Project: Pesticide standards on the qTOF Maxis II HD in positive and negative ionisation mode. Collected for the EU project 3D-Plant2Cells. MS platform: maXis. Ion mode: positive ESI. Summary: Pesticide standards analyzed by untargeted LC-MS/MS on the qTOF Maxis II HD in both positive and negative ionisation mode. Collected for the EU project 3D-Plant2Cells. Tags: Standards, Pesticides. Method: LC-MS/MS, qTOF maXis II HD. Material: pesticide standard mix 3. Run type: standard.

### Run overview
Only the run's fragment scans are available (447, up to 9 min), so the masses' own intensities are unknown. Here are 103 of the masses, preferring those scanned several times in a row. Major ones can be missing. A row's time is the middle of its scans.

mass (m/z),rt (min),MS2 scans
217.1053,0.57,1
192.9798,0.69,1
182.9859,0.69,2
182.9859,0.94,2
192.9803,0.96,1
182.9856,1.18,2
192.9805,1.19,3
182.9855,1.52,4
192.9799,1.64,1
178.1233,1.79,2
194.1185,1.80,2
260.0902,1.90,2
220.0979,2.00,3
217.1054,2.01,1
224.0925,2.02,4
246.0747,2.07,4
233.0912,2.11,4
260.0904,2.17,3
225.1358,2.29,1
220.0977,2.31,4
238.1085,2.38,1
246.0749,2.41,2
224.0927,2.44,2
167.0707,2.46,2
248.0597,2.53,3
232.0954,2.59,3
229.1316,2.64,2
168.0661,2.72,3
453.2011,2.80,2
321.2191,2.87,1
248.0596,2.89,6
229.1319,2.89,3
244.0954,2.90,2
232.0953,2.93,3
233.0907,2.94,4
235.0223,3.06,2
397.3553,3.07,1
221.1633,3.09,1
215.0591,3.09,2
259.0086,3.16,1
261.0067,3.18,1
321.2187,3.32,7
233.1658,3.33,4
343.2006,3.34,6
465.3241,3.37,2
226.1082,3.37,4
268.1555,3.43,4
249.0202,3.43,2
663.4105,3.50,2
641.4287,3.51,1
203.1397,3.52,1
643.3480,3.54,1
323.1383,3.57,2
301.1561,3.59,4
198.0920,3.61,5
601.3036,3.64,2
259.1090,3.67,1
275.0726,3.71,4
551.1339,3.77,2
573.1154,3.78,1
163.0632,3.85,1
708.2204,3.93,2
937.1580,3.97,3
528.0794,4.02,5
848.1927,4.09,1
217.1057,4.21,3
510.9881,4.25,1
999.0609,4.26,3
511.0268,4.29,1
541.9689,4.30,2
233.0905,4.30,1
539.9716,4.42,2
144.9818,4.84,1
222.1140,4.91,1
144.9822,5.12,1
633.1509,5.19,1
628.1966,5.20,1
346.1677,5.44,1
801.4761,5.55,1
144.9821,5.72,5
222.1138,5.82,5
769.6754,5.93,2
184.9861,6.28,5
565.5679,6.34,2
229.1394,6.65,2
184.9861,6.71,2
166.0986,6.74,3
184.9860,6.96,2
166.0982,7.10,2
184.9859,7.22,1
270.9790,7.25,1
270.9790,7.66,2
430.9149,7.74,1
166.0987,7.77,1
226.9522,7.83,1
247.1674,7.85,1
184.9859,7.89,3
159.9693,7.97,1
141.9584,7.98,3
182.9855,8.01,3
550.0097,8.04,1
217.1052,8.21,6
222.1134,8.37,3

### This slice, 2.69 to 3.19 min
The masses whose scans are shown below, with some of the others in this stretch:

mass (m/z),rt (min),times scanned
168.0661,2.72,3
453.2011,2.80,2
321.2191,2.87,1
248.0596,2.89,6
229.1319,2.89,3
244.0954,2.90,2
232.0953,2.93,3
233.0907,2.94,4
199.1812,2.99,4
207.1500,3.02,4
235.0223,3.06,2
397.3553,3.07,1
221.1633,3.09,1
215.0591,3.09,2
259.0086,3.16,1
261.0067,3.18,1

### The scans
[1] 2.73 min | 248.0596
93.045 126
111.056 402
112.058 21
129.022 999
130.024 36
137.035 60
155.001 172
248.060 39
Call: C12H10ClN3O, seen as [M+H]+. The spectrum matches Forchlorfenuron, O=C(Nc1ccccc1)Nc1ccnc(Cl)c1 (MSI level 2).
Peaks: 93.045: C5H5N2+ | 111.056: C5H7N2O+ | 129.022: C5H6ClN2+ (piece *Nc1ccnc(Cl)c1) | 155.001: C6H4ClN2O+ (piece *C(=O)Nc1ccnc(Cl)c1) | 248.060: C12H11ClN3O+ (precursor)

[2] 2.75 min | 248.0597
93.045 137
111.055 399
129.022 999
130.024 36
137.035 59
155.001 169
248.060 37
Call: Forchlorfenuron, C12H10ClN3O, [M+H]+, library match (level 2). SMILES O=C(Nc1ccccc1)Nc1ccnc(Cl)c1. (Pyridines and derivatives).
Peaks: 93.045: C5H5N2+ | 111.055: C5H7N2O+ | 129.022: C5H6ClN2+ (piece *Nc1ccnc(Cl)c1) | 155.001: C6H4ClN2O+ (piece *C(=O)Nc1ccnc(Cl)c1) | 248.060: C12H11ClN3O+ (precursor)

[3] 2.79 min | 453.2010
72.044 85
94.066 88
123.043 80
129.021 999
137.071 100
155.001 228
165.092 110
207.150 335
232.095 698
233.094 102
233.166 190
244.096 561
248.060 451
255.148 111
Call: By mass alone: 137.071 C7H9N2O+, 94.066 C6H8N+, 72.044 C3H6NO+.

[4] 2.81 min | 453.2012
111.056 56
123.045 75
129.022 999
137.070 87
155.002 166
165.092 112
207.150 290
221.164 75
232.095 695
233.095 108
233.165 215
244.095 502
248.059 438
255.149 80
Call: By mass alone: 123.045 C7H7O2+, 111.056 C5H7N2O+.

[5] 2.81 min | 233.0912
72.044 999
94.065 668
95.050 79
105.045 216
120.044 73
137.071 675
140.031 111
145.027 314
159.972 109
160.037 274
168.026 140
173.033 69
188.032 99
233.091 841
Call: [M+H]+, C10H11F3N2O, CN(C)C(=O)Nc1cccc(C(F)(F)F)c1, Fluometuron [level 2].
Peaks: 72.044: C3H6NO+ | 94.065: C6H8N+ | 95.050: C6H7O+ | 105.045: C6H5N2+ | 120.044: C7H6NO+ | 137.071: C7H9N2O+ loss of C3H3F3 | 140.031: C7H4F2N+ loss of C3H8FNO | 145.027: C7H4F3+ (piece *c1cccc(C(F)(F)F)c1) | 160.037: C7H5F3N+ (piece *Nc1cccc(C(F)(F)F)c1) | 173.033: C7H4F3N2+ loss of C3H8O | 188.032: C8H5F3NO+ loss of C2H7N | 233.091: C10H12F3N2O+ (precursor)

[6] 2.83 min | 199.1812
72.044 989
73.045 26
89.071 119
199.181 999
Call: Composition C11H23N2O+; not identified further. Estimated probability 1.00. Likely class: Organic carbonic acids and derivatives.
Peaks: 72.044: C3H6NO+ | 89.071: C3H9N2O+ | 199.181: C11H23N2O+ (precursor)

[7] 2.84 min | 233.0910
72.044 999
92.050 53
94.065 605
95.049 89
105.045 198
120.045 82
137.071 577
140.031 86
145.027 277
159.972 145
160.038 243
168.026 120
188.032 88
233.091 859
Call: Neutral formula C10H11F3N2O ([M+H]+); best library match Fluometuron, SMILES CN(C)C(=O)Nc1cccc(C(F)(F)F)c1.
Peaks: 72.044: C3H6NO+ | 94.065: C6H8N+ | 95.049: C6H7O+ | 120.045: C7H6NO+ | 137.071: C7H9N2O+ loss of C3H3F3 | 145.027: C7H4F3+ (piece *c1cccc(C(F)(F)F)c1) | 160.038: C7H5F3N+ (piece *Nc1cccc(C(F)(F)F)c1) | 188.032: C8H5F3NO+ loss of C2H7N | 233.091: C10H12F3N2O+ (precursor)

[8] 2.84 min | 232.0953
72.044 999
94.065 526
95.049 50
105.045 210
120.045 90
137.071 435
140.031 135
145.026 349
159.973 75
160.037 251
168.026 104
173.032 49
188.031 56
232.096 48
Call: Composition C11H15NNaO3+; not identified further. Estimated probability 1.00. Likely class: Benzene and substituted derivatives.
Peaks: 72.044: C3H6NO+ | 94.065: C6H8N+ | 95.049: C6H7O+ | 120.045: C7H6NO+ | 145.026: C7H6NaO2+ loss of C4H9NO | 160.037: C7H7NNaO2+ loss of C4H8O | 232.096: C11H15NNaO3+ (precursor)

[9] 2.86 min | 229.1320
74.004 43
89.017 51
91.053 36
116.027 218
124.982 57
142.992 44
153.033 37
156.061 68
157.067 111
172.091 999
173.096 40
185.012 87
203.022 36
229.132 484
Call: Composition C12H18N2NaO+; not identified further. This ion alone may not settle the call. Some main peaks are unassigned, so the spectrum may be mixed.

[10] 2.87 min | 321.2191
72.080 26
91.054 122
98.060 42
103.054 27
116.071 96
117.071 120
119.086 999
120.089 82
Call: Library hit: iprovalicarb; C18H28N2O3; [M+H]+; Cc1ccc(C(C)NC(=O)C(NC(=O)OC(C)C)C(C)C)cc1. Class: Organic acids and derivatives > Carboxylic acids and derivatives.
Peaks: 72.080: C4H10N+ valine immonium | 91.054: C7H7+ benzyl/tropylium | 98.060: C5H8NO+ | 103.054: C8H7+ | 116.071: C5H10NO2+ | 117.071: C9H9+ | 119.086: C9H11+ (piece *C(C)c1ccc(C)cc1)

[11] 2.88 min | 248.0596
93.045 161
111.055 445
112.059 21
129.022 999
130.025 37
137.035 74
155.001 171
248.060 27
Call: Level 2: Forchlorfenuron | C12H10ClN3O | [M+H]+ | O=C(Nc1ccccc1)Nc1ccnc(Cl)c1.
Peaks: 93.045: C5H5N2+ | 111.055: C5H7N2O+ | 129.022: C5H6ClN2+ (piece *Nc1ccnc(Cl)c1) | 155.001: C6H4ClN2O+ (piece *C(=O)Nc1ccnc(Cl)c1) | 248.060: C12H11ClN3O+ (precursor)

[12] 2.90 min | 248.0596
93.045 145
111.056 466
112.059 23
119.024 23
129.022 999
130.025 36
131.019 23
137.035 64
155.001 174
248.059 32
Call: C12H10ClN3O, seen as [M+H]+. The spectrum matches Forchlorfenuron, O=C(Nc1ccccc1)Nc1ccnc(Cl)c1 (MSI level 2).
Peaks: 93.045: C5H5N2+ | 111.056: C5H7N2O+ | 129.022: C5H6ClN2+ (piece *Nc1ccnc(Cl)c1) | 155.001: C6H4ClN2O+ (piece *C(=O)Nc1ccnc(Cl)c1) | 248.059: C12H11ClN3O+ (precursor)

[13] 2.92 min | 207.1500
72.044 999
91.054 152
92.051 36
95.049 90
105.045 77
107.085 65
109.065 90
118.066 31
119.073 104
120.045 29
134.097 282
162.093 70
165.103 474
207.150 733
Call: [M+H]+ of Isoproturon (C12H18N2O); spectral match. CC(C)c1ccc(NC(=O)N(C)C)cc1.
Peaks: 72.044: C3H6NO+ | 91.054: C7H7+ benzyl/tropylium | 95.049: C6H7O+ | 105.045: C6H5N2+ | 107.085: C8H11+ | 109.065: C7H9O+ loss of C5H10N2 | 118.066: C8H8N+ loss of C4H11NO | 119.073: C8H9N+• | 120.045: C7H6NO+ loss of C5H13N | 134.097: C9H12N+ (piece *Nc1ccc(C(C)C)cc1) | 165.103: C9H13N2O+ loss of C3H6 | 207.150: C12H19N2O+ (precursor)

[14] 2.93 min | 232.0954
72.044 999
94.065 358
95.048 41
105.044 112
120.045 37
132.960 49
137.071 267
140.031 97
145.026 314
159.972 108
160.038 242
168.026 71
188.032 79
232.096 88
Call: [M+Na]+ of C11H15NO3; a weak lead is Propoxur, CNC(=O)Oc1ccccc1OC(C)C or something close to it. Estimated probability 0.58. Likely class: Benzene and substituted derivatives.
Candidates for C11H15NO3 [M+Na]+, with the chance of each: Propoxur, CNC(=O)Oc1ccccc1OC(C)C 43% | not listed 57%
Peaks: 72.044: C3H6NO+ | 94.065: C6H8N+ | 95.048: C6H7O+ | 145.026: C7H6NaO2+ loss of C4H9NO | 160.038: C7H7NNaO2+ loss of C4H8O | 188.032: C8H7NNaO3+ loss of C3H8 | 232.096: C11H15NNaO3+ (precursor)

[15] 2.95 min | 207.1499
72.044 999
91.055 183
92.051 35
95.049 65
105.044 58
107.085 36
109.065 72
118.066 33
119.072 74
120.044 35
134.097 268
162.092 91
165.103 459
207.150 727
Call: [M+H]+, C12H18N2O, CC(C)c1ccc(NC(=O)N(C)C)cc1, Isoproturon [level 2]. Class: Benzenoids / Benzene and substituted derivatives.
Peaks: 72.044: C3H6NO+ | 91.055: C7H7+ benzyl/tropylium | 95.049: C6H7O+ | 109.065: C7H9O+ loss of C5H10N2 | 118.066: C8H8N+ loss of C4H11NO | 120.044: C7H6NO+ loss of C5H13N | 134.097: C9H12N+ (piece *Nc1ccc(C(C)C)cc1) | 162.092: C10H12NO+ loss of C2H7N | 165.103: C9H13N2O+ loss of C3H6 | 207.150: C12H19N2O+ (precursor)

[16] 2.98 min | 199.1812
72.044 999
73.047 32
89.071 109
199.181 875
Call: Likely formula C11H22N2O ([M+H]+, ion C11H23N2O+). Estimated probability 0.92. Likely class: Organic carbonic acids and derivatives.
Candidates for C11H22N2O [M+H]+, with the chance of each: Cycluron, CN(C)C(=O)NC1CCCCCCC1 19% | not listed 81%
Peaks: 72.044: C3H6NO+ | 89.071: C3H9N2O+ | 199.181: C11H23N2O+ (precursor)

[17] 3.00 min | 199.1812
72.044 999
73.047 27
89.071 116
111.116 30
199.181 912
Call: [M+H]+, C11H22N2O, N(C(=O)N(C)C)C1CCCCCCC1, Cycluron [level 2].
Peaks: 72.044: C3H6NO+ | 89.071: C3H9N2O+ | 111.116: C8H15+ (piece *C1CCCCCCC1) | 199.181: C11H23N2O+ (precursor)

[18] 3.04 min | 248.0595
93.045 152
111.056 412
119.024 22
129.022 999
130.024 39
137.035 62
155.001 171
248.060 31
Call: Putatively Forchlorfenuron (C12H10ClN3O, [M+H]+): O=C(Nc1ccccc1)Nc1ccnc(Cl)c1.
Peaks: 93.045: C5H5N2+ | 111.056: C5H7N2O+ | 129.022: C5H6ClN2+ (piece *Nc1ccnc(Cl)c1) | 155.001: C6H4ClN2O+ (piece *C(=O)Nc1ccnc(Cl)c1) | 248.060: C12H11ClN3O+ (precursor)

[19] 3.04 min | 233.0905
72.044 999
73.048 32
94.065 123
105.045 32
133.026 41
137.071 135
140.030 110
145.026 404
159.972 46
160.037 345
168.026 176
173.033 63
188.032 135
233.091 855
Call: Neutral formula C10H11F3N2O ([M+H]+); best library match Fluometuron, SMILES CN(C)C(=O)Nc1cccc(C(F)(F)F)c1.
Peaks: 72.044: C3H6NO+ | 94.065: C6H8N+ | 105.045: C6H5N2+ | 133.026: C6H4F3+ | 137.071: C7H9N2O+ loss of C3H3F3 | 140.030: C7H4F2N+ loss of C3H8FNO | 145.026: C7H4F3+ (piece *c1cccc(C(F)(F)F)c1) | 160.037: C7H5F3N+ (piece *Nc1cccc(C(F)(F)F)c1) | 173.033: C7H4F3N2+ loss of C3H8O | 188.032: C8H5F3NO+ loss of C2H7N | 233.091: C10H12F3N2O+ (precursor)

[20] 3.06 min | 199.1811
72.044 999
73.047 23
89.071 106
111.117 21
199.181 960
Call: Composition C11H23N2O+; not identified further. Estimated probability 1.00. Likely class: Organic carbonic acids and derivatives.
Peaks: 72.044: C3H6NO+ | 89.071: C3H9N2O+ | 199.181: C11H23N2O+ (precursor)

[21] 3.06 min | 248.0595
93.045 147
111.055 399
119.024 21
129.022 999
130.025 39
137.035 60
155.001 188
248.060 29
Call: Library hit: Forchlorfenuron; C12H10ClN3O; [M+H]+; O=C(Nc1ccccc1)Nc1ccnc(Cl)c1. (Pyridines and derivatives).
Peaks: 93.045: C5H5N2+ | 111.055: C5H7N2O+ | 129.022: C5H6ClN2+ (piece *Nc1ccnc(Cl)c1) | 155.001: C6H4ClN2O+ (piece *C(=O)Nc1ccnc(Cl)c1) | 248.060: C12H11ClN3O+ (precursor)

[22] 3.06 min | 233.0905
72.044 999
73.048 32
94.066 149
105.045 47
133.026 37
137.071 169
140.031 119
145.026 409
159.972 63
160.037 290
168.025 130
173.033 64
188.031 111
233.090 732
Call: Fluometuron, C10H11F3N2O, [M+H]+, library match (level 2). SMILES CN(C)C(=O)Nc1cccc(C(F)(F)F)c1.
Peaks: 72.044: C3H6NO+ | 105.045: C6H5N2+ | 133.026: C6H4F3+ | 137.071: C7H9N2O+ loss of C3H3F3 | 140.031: C7H4F2N+ loss of C3H8FNO | 145.026: C7H4F3+ (piece *c1cccc(C(F)(F)F)c1) | 160.037: C7H5F3N+ (piece *Nc1cccc(C(F)(F)F)c1) | 173.033: C7H4F3N2+ loss of C3H8O | 233.090: C10H12F3N2O+ (precursor)

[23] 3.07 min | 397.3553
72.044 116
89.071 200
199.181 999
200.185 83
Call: The ion at 199.181 would be the monomer if this is a proton-bound dimer. By mass alone: 89.071 C3H9N2O+. Ranked ion formulas (unconfirmed): C22H45N4O2+ 0.42.

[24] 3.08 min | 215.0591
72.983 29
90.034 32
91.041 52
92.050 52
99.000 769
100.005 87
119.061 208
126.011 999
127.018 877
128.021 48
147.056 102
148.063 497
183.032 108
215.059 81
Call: C9H11ClN2O2, seen as [M+H]+. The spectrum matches Monolinuron, CON(C)C(=O)Nc1ccc(Cl)cc1 (MSI level 2).
Peaks: 90.034: C6H4N+ | 92.050: C6H6N+ | 99.000: C5H4Cl+ | 119.061: C7H7N2+ loss of C2H5ClO2 | 126.011: C6H5ClN+ (piece *Nc1ccc(Cl)cc1) | 127.018: C6H6ClN+• | 147.056: C8H7N2O+ | 148.063: C8H8N2O+• | 183.032: C8H8ClN2O+ loss of CH4O | 215.059: C9H12ClN2O2+ (precursor)

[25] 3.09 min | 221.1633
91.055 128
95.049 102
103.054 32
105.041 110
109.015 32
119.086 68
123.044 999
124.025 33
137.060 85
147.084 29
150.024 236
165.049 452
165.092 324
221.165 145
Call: Composition C11H22N2NaO+; not identified further. This ion alone may not settle the call. Some main peaks are unassigned, so the spectrum may be mixed.

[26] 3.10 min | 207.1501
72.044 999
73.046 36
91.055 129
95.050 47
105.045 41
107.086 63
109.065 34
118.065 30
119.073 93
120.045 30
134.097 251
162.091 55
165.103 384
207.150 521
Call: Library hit: Isoproturon; C12H18N2O; [M+H]+; CC(C)c1ccc(NC(=O)N(C)C)cc1. Compound class: Benzene and substituted derivatives.
Peaks: 72.044: C3H6NO+ | 91.055: C7H7+ benzyl/tropylium | 95.050: C6H7O+ | 105.045: C6H5N2+ | 107.086: C8H11+ | 109.065: C7H9O+ loss of C5H10N2 | 118.065: C8H8N+ loss of C4H11NO | 120.045: C7H6NO+ loss of C5H13N | 134.097: C9H12N+ (piece *Nc1ccc(C(C)C)cc1) | 162.091: C10H12NO+ loss of C2H7N | 165.103: C9H13N2O+ loss of C3H6 | 207.150: C12H19N2O+ (precursor)

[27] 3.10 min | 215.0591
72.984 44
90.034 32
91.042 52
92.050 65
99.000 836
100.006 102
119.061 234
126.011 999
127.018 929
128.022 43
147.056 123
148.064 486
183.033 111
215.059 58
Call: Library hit: Monolinuron; C9H11ClN2O2; [M+H]+; CON(C)C(=O)Nc1ccc(Cl)cc1.
Peaks: 72.984: C3H2Cl+ | 90.034: C6H4N+ | 92.050: C6H6N+ | 99.000: C5H4Cl+ | 119.061: C7H7N2+ loss of C2H5ClO2 | 126.011: C6H5ClN+ (piece *Nc1ccc(Cl)cc1) | 127.018: C6H6ClN+• | 147.056: C8H7N2O+ | 148.064: C8H8N2O+• | 183.033: C8H8ClN2O+ loss of CH4O | 215.059: C9H12ClN2O2+ (precursor)

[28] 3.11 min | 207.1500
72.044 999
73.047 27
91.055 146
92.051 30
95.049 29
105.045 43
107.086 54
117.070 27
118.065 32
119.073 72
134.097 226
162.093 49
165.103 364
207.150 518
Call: Level 2: Isoproturon | C12H18N2O | [M+H]+ | CC(C)c1ccc(NC(=O)N(C)C)cc1.
Peaks: 72.044: C3H6NO+ | 91.055: C7H7+ benzyl/tropylium | 95.049: C6H7O+ | 105.045: C6H5N2+ | 107.086: C8H11+ | 117.070: C9H9+ loss of C3H10N2O | 118.065: C8H8N+ loss of C4H11NO | 134.097: C9H12N+ (piece *Nc1ccc(C(C)C)cc1) | 162.093: C10H12NO+ loss of C2H7N | 165.103: C9H13N2O+ loss of C3H6 | 207.150: C12H19N2O+ (precursor)

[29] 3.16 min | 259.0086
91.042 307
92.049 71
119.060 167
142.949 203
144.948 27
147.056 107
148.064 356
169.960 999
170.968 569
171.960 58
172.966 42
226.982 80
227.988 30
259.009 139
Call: C9H11BrN2O2, seen as [M+H]+. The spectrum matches Metobromuron, N(C)(OC)C(=O)Nc1ccc(Br)cc1 (MSI level 2).
Peaks: 91.042: C6H5N+• | 92.049: C6H6N+ | 119.060: C7H7N2+ | 142.949: C5H4Br+ | 147.056: C8H7N2O+ | 148.064: C8H8N2O+• | 169.960: C6H5BrN+ (piece *Nc1ccc(Br)cc1) | 170.968: C6H6BrN+• | 226.982: C8H8BrN2O+ loss of CH4O | 259.009: C9H12BrN2O2+ (precursor)

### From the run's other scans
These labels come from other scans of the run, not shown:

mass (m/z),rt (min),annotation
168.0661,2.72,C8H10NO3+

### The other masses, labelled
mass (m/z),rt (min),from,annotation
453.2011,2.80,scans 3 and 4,unknown
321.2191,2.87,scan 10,"putatively iprovalicarb, C18H28N2O3 [M+H]+"
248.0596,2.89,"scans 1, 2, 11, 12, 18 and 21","putatively Forchlorfenuron, C12H10ClN3O [M+H]+"
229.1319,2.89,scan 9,probably C12H18N2NaO+ (the spectrum may be mixed)
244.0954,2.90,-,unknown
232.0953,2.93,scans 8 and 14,"tentatively Propoxur or an isomer, C11H15NO3 [M+Na]+"
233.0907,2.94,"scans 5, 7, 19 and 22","putatively Fluometuron, C10H11F3N2O [M+H]+"
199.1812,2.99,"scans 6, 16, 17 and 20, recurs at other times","putatively Cycluron, C11H22N2O [M+H]+ (perhaps background, or a peak's tail)"
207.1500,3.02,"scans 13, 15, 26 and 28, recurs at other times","putatively Isoproturon, C12H18N2O [M+H]+ (perhaps background, or a peak's tail)"
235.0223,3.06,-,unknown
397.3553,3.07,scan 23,unknown
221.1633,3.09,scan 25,probably C11H22N2NaO+ (the spectrum may be mixed)
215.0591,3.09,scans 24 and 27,"putatively Monolinuron, C9H11ClN2O2 [M+H]+"
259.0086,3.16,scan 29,"putatively Metobromuron, C9H11BrN2O2 [M+H]+"
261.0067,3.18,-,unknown